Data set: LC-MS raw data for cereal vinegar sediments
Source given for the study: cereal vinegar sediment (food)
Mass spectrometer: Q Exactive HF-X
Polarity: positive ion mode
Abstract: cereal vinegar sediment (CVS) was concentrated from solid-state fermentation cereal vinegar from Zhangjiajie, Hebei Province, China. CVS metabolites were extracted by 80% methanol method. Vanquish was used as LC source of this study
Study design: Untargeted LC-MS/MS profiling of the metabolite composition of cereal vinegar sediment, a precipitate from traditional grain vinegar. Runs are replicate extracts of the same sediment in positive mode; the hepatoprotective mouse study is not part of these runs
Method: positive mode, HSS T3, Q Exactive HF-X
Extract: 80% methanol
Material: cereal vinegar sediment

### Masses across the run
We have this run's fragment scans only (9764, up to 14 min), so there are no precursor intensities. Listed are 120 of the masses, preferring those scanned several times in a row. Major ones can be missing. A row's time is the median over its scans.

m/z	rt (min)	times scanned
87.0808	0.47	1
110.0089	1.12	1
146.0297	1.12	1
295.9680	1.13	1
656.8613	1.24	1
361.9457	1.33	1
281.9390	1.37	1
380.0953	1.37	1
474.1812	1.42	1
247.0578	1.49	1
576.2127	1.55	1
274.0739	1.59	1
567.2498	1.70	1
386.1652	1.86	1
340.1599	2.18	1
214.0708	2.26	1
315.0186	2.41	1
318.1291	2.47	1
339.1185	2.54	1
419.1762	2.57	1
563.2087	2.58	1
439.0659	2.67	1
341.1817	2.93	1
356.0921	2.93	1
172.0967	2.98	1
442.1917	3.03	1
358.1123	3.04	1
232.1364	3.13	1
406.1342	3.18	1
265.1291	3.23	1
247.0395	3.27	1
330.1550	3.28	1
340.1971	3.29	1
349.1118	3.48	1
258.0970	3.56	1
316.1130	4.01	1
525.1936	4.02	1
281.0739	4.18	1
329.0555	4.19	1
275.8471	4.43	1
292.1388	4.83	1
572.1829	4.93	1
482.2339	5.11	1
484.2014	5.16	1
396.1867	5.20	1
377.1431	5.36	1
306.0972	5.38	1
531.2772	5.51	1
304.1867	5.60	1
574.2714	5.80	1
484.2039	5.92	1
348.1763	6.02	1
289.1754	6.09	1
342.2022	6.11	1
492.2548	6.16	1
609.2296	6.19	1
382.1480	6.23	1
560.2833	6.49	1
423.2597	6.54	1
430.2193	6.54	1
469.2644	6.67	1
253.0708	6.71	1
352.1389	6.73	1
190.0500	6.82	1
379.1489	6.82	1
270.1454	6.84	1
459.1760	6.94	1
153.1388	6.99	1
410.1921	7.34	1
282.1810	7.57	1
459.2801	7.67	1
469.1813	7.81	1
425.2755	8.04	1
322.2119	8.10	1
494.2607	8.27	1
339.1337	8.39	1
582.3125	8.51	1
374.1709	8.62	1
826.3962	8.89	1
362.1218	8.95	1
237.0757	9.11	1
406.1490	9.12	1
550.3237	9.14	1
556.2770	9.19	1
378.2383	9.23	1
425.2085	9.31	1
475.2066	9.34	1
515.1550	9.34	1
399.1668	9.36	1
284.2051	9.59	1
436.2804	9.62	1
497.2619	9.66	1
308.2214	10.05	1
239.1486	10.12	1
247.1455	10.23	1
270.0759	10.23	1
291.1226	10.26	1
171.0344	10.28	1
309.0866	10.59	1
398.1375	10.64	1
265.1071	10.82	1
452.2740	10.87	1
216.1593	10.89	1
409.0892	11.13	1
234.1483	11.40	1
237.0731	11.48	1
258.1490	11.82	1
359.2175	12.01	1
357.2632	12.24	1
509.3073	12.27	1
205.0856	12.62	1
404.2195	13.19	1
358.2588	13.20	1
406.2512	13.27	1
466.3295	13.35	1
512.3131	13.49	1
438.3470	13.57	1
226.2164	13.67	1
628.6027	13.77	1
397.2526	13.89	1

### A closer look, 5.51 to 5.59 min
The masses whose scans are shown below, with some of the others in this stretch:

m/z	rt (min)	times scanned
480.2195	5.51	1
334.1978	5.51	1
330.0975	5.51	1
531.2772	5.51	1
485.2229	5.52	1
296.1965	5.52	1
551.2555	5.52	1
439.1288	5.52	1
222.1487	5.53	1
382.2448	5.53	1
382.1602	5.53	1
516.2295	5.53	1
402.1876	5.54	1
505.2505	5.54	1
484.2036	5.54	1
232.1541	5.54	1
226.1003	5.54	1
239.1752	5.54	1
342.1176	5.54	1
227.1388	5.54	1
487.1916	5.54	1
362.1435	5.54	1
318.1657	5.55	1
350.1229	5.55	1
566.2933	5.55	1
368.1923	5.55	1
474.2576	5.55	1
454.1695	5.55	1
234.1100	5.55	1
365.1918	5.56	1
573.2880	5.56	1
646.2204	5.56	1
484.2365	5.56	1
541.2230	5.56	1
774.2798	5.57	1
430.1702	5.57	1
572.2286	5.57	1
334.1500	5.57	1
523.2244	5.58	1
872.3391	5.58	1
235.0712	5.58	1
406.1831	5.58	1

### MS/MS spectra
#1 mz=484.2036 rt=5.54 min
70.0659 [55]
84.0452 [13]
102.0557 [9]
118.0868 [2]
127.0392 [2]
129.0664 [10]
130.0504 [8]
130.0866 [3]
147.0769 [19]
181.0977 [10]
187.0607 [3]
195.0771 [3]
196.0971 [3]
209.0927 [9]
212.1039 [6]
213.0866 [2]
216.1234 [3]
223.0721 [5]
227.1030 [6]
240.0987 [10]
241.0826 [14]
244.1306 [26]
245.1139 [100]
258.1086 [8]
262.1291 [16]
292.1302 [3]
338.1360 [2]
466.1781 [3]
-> Ion formula probably C19H34NO13+. This scan alone may not settle the call. Some main peaks are unassigned, so the spectrum may be mixed.

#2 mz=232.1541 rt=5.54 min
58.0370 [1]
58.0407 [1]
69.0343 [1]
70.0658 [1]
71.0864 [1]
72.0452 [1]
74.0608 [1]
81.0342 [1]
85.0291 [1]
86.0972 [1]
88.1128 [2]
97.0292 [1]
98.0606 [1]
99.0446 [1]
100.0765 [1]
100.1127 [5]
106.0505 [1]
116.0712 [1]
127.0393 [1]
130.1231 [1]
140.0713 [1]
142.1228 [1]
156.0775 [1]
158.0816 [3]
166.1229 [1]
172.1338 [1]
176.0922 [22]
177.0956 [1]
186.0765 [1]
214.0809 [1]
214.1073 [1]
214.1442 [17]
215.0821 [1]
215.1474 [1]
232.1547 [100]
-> Composition C11H22NO4+; not identified further.
Peak formulas, by exact mass: 70.0658 C4H8N+ | 74.0608 C3H8NO+ | 81.0342 C5H5O+ | 86.0972 C5H12N+ | 88.1128 C5H14N+ | 97.0292 C5H5O2+ | 100.1127 C6H14N+ | 130.1231 C7H16NO+ | 158.0816 C7H12NO3+ | 172.1338 C9H18NO2+ | 176.0922 C7H14NO4+ | 214.1442 C11H20NO3+ | 232.1547 C11H22NO4+ (precursor)

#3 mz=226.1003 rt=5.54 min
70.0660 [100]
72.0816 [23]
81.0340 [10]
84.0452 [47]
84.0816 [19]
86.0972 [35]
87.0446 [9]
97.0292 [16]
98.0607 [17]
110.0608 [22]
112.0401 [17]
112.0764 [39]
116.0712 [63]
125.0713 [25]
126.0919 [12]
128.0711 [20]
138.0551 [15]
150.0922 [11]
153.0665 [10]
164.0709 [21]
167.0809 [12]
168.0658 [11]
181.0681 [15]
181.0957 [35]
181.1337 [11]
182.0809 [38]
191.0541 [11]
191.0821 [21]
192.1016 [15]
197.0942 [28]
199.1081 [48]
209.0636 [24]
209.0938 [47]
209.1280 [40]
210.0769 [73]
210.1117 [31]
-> Small ions: 150.0922 C9H12NO+, 126.0919 C7H12NO+, 125.0713 C6H9N2O+, 112.0764 C6H10NO+, 110.0608 C6H8NO+, 98.0607 C5H8NO+, 86.0972 C5H12N+, 84.0816 C5H10N+, 84.0452 C4H6NO+, 81.0340 C5H5O+, 72.0816 C4H10N+, 70.0660 C4H8N+. Often a marker: 86.0972 (leucine or isoleucine immonium), 84.0816 (lysine or pipecolate immonium), 84.0452 (glutamate or glutamine fragment); isomers are possible. No formula scored well. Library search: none.

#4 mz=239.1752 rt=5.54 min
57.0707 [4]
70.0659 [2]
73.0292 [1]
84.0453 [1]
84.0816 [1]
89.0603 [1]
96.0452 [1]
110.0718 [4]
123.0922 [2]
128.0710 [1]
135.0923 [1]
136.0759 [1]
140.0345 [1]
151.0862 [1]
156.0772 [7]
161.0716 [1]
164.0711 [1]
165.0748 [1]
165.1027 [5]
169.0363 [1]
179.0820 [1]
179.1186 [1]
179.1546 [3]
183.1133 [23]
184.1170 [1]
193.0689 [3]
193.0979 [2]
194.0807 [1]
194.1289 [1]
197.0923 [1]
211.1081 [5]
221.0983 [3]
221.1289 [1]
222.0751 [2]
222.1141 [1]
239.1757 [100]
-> Composition C13H23N2O2+; not identified further. Another ion of the same compound would help confirm this.
Peak formulas, by exact mass: 57.0707 C4H9+ | 70.0659 C4H8N+ | 123.0922 C7H11N2+ | 128.0710 C6H10NO2+ | 136.0759 C8H10NO+ | 165.1027 C9H13N2O+ | 179.1546 C11H19N2+ | 183.1133 C9H15N2O2+ | 239.1757 C13H23N2O2+ (precursor)

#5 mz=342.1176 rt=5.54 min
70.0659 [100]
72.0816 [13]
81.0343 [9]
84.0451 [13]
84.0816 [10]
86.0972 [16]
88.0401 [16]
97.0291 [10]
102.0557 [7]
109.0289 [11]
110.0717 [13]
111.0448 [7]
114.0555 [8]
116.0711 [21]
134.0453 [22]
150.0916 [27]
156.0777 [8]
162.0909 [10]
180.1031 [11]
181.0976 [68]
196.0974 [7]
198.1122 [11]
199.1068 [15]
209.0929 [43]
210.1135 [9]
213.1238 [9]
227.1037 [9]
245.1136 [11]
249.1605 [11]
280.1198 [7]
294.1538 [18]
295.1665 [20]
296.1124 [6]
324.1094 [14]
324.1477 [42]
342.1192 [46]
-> Ion formula probably C15H20NO8+. Another ion of the same compound would help confirm this.
Peak formulas, by exact mass: 70.0659 C4H8N+ | 72.0816 C4H10N+ | 81.0343 C5H5O+ | 84.0451 C4H6NO+ | 84.0816 C5H10N+ | 86.0972 C5H12N+ | 88.0401 C3H6NO2+ | 97.0291 C5H5O2+ | 102.0557 C4H8NO2+ | 109.0289 C6H5O2+ | 111.0448 C6H7O2+ | 114.0555 C5H8NO2+ | 116.0711 C5H10NO2+ | 134.0453 C4H8NO4+ | 150.0916 C9H12NO+ | 180.1031 C10H14NO2+ | 196.0974 C10H14NO3+ | 210.1135 C11H16NO3+ | 280.1198 C14H18NO5+ | 324.1094 C15H18NO7+ | 342.1192 C15H20NO8+ (precursor)

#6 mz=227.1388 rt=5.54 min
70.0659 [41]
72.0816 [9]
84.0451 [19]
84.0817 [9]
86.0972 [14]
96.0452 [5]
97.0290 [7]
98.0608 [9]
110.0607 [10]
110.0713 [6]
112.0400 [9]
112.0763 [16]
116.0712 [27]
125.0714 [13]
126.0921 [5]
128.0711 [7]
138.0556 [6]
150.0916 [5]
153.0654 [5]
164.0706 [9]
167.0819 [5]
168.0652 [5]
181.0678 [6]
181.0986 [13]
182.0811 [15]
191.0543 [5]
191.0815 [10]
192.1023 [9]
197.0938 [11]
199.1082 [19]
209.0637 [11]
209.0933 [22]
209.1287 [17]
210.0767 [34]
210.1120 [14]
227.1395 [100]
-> Ion C11H19N2O3+, likely [M+H]+ of C11H18N2O3; structure open.
Peak formulas, by exact mass: 70.0659 C4H8N+ | 72.0816 C4H10N+ | 84.0451 C4H6NO+ | 84.0817 C5H10N+ | 86.0972 C5H12N+ | 96.0452 C5H6NO+ | 97.0290 C5H5O2+ | 98.0608 C5H8NO+ | 110.0607 C6H8NO+ | 112.0400 C5H6NO2+ | 112.0763 C6H10NO+ | 116.0712 C5H10NO2+ | 125.0714 C6H9N2O+ | 126.0921 C7H12NO+ | 128.0711 C6H10NO2+ | 138.0556 C7H8NO2+ | 150.0916 C9H12NO+ | 164.0706 C9H10NO2+ | 167.0819 C8H11N2O2+ | 181.0986 C9H13N2O2+ | 182.0811 C9H12NO3+ | 192.1023 C11H14NO2+ | 197.0938 C9H13N2O3+ | 199.1082 C9H15N2O3+ | 209.1287 C11H17N2O2+ | 227.1395 C11H19N2O3+ (precursor)

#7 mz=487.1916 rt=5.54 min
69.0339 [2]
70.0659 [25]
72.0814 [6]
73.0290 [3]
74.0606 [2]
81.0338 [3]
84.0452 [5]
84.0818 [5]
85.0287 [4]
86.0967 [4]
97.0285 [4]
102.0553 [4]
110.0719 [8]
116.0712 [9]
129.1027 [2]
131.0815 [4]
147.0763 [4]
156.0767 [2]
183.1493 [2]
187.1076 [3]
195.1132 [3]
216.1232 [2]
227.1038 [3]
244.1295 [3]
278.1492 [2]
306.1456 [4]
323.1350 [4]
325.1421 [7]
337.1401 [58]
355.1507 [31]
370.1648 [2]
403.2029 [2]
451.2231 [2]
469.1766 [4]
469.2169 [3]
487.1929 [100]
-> Precursor loses C5H8O4 to 355.1507. Small ions: 131.0815 C5H11N2O2+, 116.0712 C5H10NO2+, 110.0719 C5H8N3+, 102.0553 C4H8NO2+, 97.0285 C5H5O2+, 86.0967 C5H12N+, 85.0287 C4H5O2+, 84.0452 C4H6NO+, 81.0338 C5H5O+, 72.0814 C4H10N+, 70.0659 C4H8N+. Often a marker: 70.0659 (proline immonium); isomers are possible. No formula scored well. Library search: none.

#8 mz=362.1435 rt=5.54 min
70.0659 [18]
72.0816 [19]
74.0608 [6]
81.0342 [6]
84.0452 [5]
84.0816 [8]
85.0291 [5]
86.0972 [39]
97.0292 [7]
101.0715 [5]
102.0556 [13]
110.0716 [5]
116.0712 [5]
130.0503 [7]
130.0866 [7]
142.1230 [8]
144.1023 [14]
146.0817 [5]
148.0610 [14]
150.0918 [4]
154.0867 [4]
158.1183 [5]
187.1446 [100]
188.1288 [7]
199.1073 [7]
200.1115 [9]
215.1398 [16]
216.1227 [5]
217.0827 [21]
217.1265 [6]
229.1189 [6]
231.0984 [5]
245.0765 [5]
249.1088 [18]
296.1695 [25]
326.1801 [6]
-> Ion formula probably C15H24NO9+. Another ion of the same compound would help confirm this. Some main peaks are unassigned, so the spectrum may be mixed.

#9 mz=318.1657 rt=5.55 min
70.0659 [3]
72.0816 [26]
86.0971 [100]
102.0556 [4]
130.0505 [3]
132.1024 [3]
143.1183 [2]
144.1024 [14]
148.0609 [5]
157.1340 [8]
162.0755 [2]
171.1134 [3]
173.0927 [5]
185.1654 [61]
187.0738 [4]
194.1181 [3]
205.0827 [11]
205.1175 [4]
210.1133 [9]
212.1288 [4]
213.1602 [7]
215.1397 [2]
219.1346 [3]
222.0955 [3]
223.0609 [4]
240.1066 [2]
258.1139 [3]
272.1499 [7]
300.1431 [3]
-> Ion C13H24N3O6+, likely [M+H]+ of C13H23N3O6; structure open. Likely class: Polypeptides.
Peak formulas, by exact mass: 72.0816 C4H10N+ | 86.0971 C5H12N+ | 144.1024 C7H14NO2+ | 148.0609 C5H10NO4+ | 157.1340 C8H17N2O+ | 173.0927 C7H13N2O3+ | 185.1654 C10H21N2O+ | 205.0827 C7H13N2O5+ | 210.1133 C11H16NO3+ | 213.1602 C11H21N2O2+

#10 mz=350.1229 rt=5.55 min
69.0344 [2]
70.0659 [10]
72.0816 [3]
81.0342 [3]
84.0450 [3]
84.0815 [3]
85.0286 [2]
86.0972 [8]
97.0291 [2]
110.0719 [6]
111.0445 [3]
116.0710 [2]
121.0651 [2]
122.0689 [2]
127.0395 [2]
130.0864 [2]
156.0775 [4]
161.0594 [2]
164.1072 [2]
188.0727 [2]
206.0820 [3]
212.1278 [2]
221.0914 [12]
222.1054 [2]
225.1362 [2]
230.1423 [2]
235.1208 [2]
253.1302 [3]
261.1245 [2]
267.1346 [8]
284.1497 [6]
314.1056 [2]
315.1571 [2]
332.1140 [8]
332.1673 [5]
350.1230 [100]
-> Ion formula probably C17H20NO7+.
Peak formulas, by exact mass: 69.0344 C4H5O+ | 70.0659 C4H8N+ | 72.0816 C4H10N+ | 81.0342 C5H5O+ | 84.0450 C4H6NO+ | 84.0815 C5H10N+ | 85.0286 C4H5O2+ | 86.0972 C5H12N+ | 97.0291 C5H5O2+ | 111.0445 C6H7O2+ | 116.0710 C5H10NO2+ | 121.0651 C8H9O+ | 127.0395 C6H7O3+ | 130.0864 C6H12NO2+ | 161.0594 C10H9O2+ | 164.1072 C10H14NO+ | 206.0820 C11H12NO3+ | 222.1054 C16H14O+• | 235.1208 C13H17NO3+• | 332.1140 C17H18NO6+ | 350.1230 C17H20NO7+ (precursor)

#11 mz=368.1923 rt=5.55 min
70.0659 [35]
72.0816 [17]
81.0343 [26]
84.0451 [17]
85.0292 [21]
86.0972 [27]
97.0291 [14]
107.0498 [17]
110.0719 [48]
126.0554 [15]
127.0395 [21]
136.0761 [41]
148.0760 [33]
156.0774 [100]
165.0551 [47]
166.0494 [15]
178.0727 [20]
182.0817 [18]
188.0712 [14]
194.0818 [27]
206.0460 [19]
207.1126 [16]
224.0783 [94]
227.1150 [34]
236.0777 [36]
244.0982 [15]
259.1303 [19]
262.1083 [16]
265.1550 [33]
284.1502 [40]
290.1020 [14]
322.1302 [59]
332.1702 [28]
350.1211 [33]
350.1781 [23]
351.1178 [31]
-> Small ions: 156.0774 C6H10N3O2+, 136.0761 C8H10NO+, 127.0395 C6H7O3+, 126.0554 C6H8NO2+, 110.0719 C5H8N3+, 107.0498 C7H7O+, 97.0291 C5H5O2+, 86.0972 C5H12N+, 85.0292 C4H5O2+, 84.0451 C4H6NO+, 81.0343 C5H5O+, 72.0816 C4H10N+, 70.0659 C4H8N+. Often a marker: 136.0761 (tyrosine immonium), 110.0719 (histidine immonium), 86.0972 (leucine or isoleucine immonium); isomers are possible. No formula scored well. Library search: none.

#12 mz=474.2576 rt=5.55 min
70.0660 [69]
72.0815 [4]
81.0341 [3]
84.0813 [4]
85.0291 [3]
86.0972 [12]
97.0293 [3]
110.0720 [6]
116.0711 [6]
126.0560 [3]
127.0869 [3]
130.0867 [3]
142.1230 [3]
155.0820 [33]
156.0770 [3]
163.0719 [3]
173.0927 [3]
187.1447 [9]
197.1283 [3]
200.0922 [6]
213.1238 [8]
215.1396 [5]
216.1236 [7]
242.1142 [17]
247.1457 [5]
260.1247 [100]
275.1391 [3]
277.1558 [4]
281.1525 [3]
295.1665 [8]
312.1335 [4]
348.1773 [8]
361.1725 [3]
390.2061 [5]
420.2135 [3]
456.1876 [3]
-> Small ions: 155.0820 C7H11N2O2+, 116.0711 C5H10NO2+, 110.0720 C5H8N3+, 86.0972 C5H12N+, 70.0660 C4H8N+. Often a marker: 70.0660 (proline immonium); isomers are possible. No formula scored well. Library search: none.

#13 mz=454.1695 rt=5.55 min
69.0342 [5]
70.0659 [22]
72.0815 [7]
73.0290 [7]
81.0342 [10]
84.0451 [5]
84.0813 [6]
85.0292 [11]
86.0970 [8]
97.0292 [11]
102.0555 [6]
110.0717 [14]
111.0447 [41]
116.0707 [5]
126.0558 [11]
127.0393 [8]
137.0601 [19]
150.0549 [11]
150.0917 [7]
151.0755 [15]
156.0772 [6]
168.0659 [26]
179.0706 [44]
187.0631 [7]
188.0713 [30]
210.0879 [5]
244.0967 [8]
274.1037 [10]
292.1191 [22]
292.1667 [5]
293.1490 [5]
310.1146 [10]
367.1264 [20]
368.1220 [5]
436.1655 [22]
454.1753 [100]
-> Ion formula probably C21H28NO10+.
Peak formulas, by exact mass: 69.0342 C4H5O+ | 70.0659 C4H8N+ | 72.0815 C4H10N+ | 73.0290 C3H5O2+ | 81.0342 C5H5O+ | 84.0451 C4H6NO+ | 84.0813 C5H10N+ | 85.0292 C4H5O2+ | 86.0970 C5H12N+ | 97.0292 C5H5O2+ | 102.0555 C4H8NO2+ | 111.0447 C6H7O2+ | 116.0707 C5H10NO2+ | 126.0558 C6H8NO2+ | 127.0393 C6H7O3+ | 137.0601 C8H9O2+ | 150.0549 C8H8NO2+ | 150.0917 C9H12NO+ | 151.0755 C9H11O2+ | 168.0659 C8H10NO3+ | 179.0706 C10H11O3+ | 187.0631 C11H9NO2+• | 188.0713 C11H10NO2+ | 292.1191 C15H18NO5+ | 310.1146 C11H20NO9+ | 454.1753 C21H28NO10+ (precursor)

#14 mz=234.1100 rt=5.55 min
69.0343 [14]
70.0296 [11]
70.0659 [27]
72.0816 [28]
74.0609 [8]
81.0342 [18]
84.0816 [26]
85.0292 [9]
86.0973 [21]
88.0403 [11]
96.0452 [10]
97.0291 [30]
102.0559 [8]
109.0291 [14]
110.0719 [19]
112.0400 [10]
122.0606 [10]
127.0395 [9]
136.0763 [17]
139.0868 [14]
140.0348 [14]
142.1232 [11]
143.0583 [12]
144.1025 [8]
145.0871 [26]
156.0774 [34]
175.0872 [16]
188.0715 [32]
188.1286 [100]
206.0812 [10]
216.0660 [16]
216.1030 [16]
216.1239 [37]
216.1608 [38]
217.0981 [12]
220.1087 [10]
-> Small ions: 156.0774 C6H10N3O2+, 145.0871 C7H13O3+, 144.1025 C7H14NO2+, 142.1232 C8H16NO+, 140.0348 C6H6NO3+, 139.0868 C7H11N2O+, 136.0763 C8H10NO+, 127.0395 C6H7O3+, 122.0606 C7H8NO+, 112.0400 C5H6NO2+, 110.0719 C5H8N3+, 109.0291 C6H5O2+, 102.0559 C4H8NO2+, 97.0291 C5H5O2+, 96.0452 C5H6NO+, 88.0403 C3H6NO2+, 86.0973 C5H12N+, 85.0292 C4H5O2+, 84.0816 C5H10N+, 81.0342 C5H5O+, 74.0609 C3H8NO+, 72.0816 C4H10N+, 70.0659 C4H8N+, 70.0296 C3H4NO+, 69.0343 C4H5O+. Often a marker: 136.0763 (tyrosine immonium), 110.0719 (histidine immonium), 86.0973 (leucine or isoleucine immonium); isomers are possible. No formula scored well. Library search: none.

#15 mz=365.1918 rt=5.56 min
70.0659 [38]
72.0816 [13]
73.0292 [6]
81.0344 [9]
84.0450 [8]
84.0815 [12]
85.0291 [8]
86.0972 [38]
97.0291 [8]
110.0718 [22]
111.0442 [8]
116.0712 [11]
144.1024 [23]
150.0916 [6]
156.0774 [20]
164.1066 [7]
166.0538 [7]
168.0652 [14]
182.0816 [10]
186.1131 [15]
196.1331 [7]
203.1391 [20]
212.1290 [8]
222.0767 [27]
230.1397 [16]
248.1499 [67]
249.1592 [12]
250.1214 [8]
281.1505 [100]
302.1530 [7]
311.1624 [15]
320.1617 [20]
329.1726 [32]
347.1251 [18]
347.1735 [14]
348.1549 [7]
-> Ion formula probably C15H29N2O8+. This spectrum alone may not be enough to confirm it.
Peak formulas, by exact mass: 70.0659 C4H8N+ | 72.0816 C4H10N+ | 73.0292 C3H5O2+ | 81.0344 C5H5O+ | 84.0450 C4H6NO+ | 84.0815 C5H10N+ | 85.0291 C4H5O2+ | 86.0972 C5H12N+ | 97.0291 C5H5O2+ | 111.0442 C6H7O2+ | 116.0712 C5H10NO2+ | 144.1024 C7H14NO2+ | 150.0916 C9H12NO+ | 182.0816 C9H12NO3+ | 186.1131 C9H16NO3+ | 196.1331 C11H18NO2+ | 203.1391 C9H19N2O3+ | 212.1290 C11H18NO3+ | 230.1397 C11H20NO4+ | 248.1499 C11H22NO5+ | 281.1505 C14H21N2O4+ | 311.1624 C15H23N2O5+ | 329.1726 C15H25N2O6+

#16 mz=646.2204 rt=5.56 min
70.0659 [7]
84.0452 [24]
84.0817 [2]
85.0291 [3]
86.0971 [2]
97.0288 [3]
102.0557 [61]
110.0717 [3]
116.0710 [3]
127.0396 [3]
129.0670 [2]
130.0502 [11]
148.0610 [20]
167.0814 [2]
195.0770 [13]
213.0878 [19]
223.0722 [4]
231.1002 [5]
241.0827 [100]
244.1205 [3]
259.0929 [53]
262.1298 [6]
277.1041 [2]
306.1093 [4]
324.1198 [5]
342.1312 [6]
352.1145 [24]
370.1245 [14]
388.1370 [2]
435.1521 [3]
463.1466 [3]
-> Ion C25H36N5O15+, likely [M+H]+ of C25H35N5O15; structure open.
Peak formulas, by exact mass: 70.0659 C4H8N+ | 84.0452 C4H6NO+ | 102.0557 C4H8NO2+ | 130.0502 C5H8NO3+ | 148.0610 C5H10NO4+ | 195.0770 C9H11N2O3+ | 213.0878 C9H13N2O4+ | 223.0722 C10H11N2O4+ | 241.0827 C10H13N2O5+ | 259.0929 C10H15N2O6+ | 262.1298 C11H20NO6+ | 324.1198 C14H18N3O6+ | 342.1312 C14H20N3O7+ | 352.1145 C15H18N3O7+

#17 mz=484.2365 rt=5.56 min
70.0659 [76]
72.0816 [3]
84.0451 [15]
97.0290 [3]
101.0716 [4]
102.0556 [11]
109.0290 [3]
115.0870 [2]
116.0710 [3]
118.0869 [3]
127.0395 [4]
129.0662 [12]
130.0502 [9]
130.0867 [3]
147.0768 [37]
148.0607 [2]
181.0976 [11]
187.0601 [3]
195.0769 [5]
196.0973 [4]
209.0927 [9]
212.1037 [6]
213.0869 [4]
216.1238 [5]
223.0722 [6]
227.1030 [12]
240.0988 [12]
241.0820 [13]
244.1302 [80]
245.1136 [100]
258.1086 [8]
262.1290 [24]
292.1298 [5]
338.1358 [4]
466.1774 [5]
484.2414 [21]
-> Small ions: 147.0768 C5H11N2O3+, 130.0502 C5H8NO3+, 129.0662 C5H9N2O2+, 102.0556 C4H8NO2+, 84.0451 C4H6NO+, 70.0659 C4H8N+. Often a marker: 84.0451 (glutamate or glutamine fragment), 70.0659 (proline immonium); isomers are possible. No formula scored well. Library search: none.

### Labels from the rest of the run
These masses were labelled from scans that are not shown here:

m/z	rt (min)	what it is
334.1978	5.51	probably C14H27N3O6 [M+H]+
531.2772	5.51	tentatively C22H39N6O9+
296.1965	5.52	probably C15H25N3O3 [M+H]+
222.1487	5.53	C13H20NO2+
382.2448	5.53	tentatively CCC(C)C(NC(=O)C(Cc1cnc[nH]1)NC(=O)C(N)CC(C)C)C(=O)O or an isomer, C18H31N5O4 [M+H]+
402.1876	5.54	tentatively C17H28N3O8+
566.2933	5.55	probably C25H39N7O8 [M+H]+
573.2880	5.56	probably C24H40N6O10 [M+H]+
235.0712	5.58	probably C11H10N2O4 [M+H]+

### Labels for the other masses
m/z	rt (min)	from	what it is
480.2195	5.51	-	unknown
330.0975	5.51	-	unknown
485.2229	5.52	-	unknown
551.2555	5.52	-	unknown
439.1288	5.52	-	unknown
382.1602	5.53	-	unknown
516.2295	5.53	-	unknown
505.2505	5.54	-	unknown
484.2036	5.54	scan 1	tentatively C19H34NO13+ (the spectrum may be mixed)
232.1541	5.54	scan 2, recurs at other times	C11H22NO4+ (perhaps background, or a peak's tail)
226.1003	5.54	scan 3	unknown
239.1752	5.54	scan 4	probably C13H23N2O2+
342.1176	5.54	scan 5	tentatively C15H20NO8+
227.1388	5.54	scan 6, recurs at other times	probably C11H18N2O3 [M+H]+ (perhaps background, or a peak's tail)
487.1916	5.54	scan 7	unknown
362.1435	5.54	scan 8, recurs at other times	tentatively C15H24NO9+ (the spectrum may be mixed) (perhaps background, or a peak's tail)
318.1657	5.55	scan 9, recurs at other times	probably C13H23N3O6 [M+H]+ (perhaps background, or a peak's tail)
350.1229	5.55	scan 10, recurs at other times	tentatively C17H20NO7+ (perhaps background, or a peak's tail)
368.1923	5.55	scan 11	unknown
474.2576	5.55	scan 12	unknown
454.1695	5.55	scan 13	tentatively C21H28NO10+
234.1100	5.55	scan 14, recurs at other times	unknown (perhaps background, or a peak's tail)
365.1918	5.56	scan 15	tentatively C15H29N2O8+
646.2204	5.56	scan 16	probably C25H35N5O15 [M+H]+
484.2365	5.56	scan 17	unknown
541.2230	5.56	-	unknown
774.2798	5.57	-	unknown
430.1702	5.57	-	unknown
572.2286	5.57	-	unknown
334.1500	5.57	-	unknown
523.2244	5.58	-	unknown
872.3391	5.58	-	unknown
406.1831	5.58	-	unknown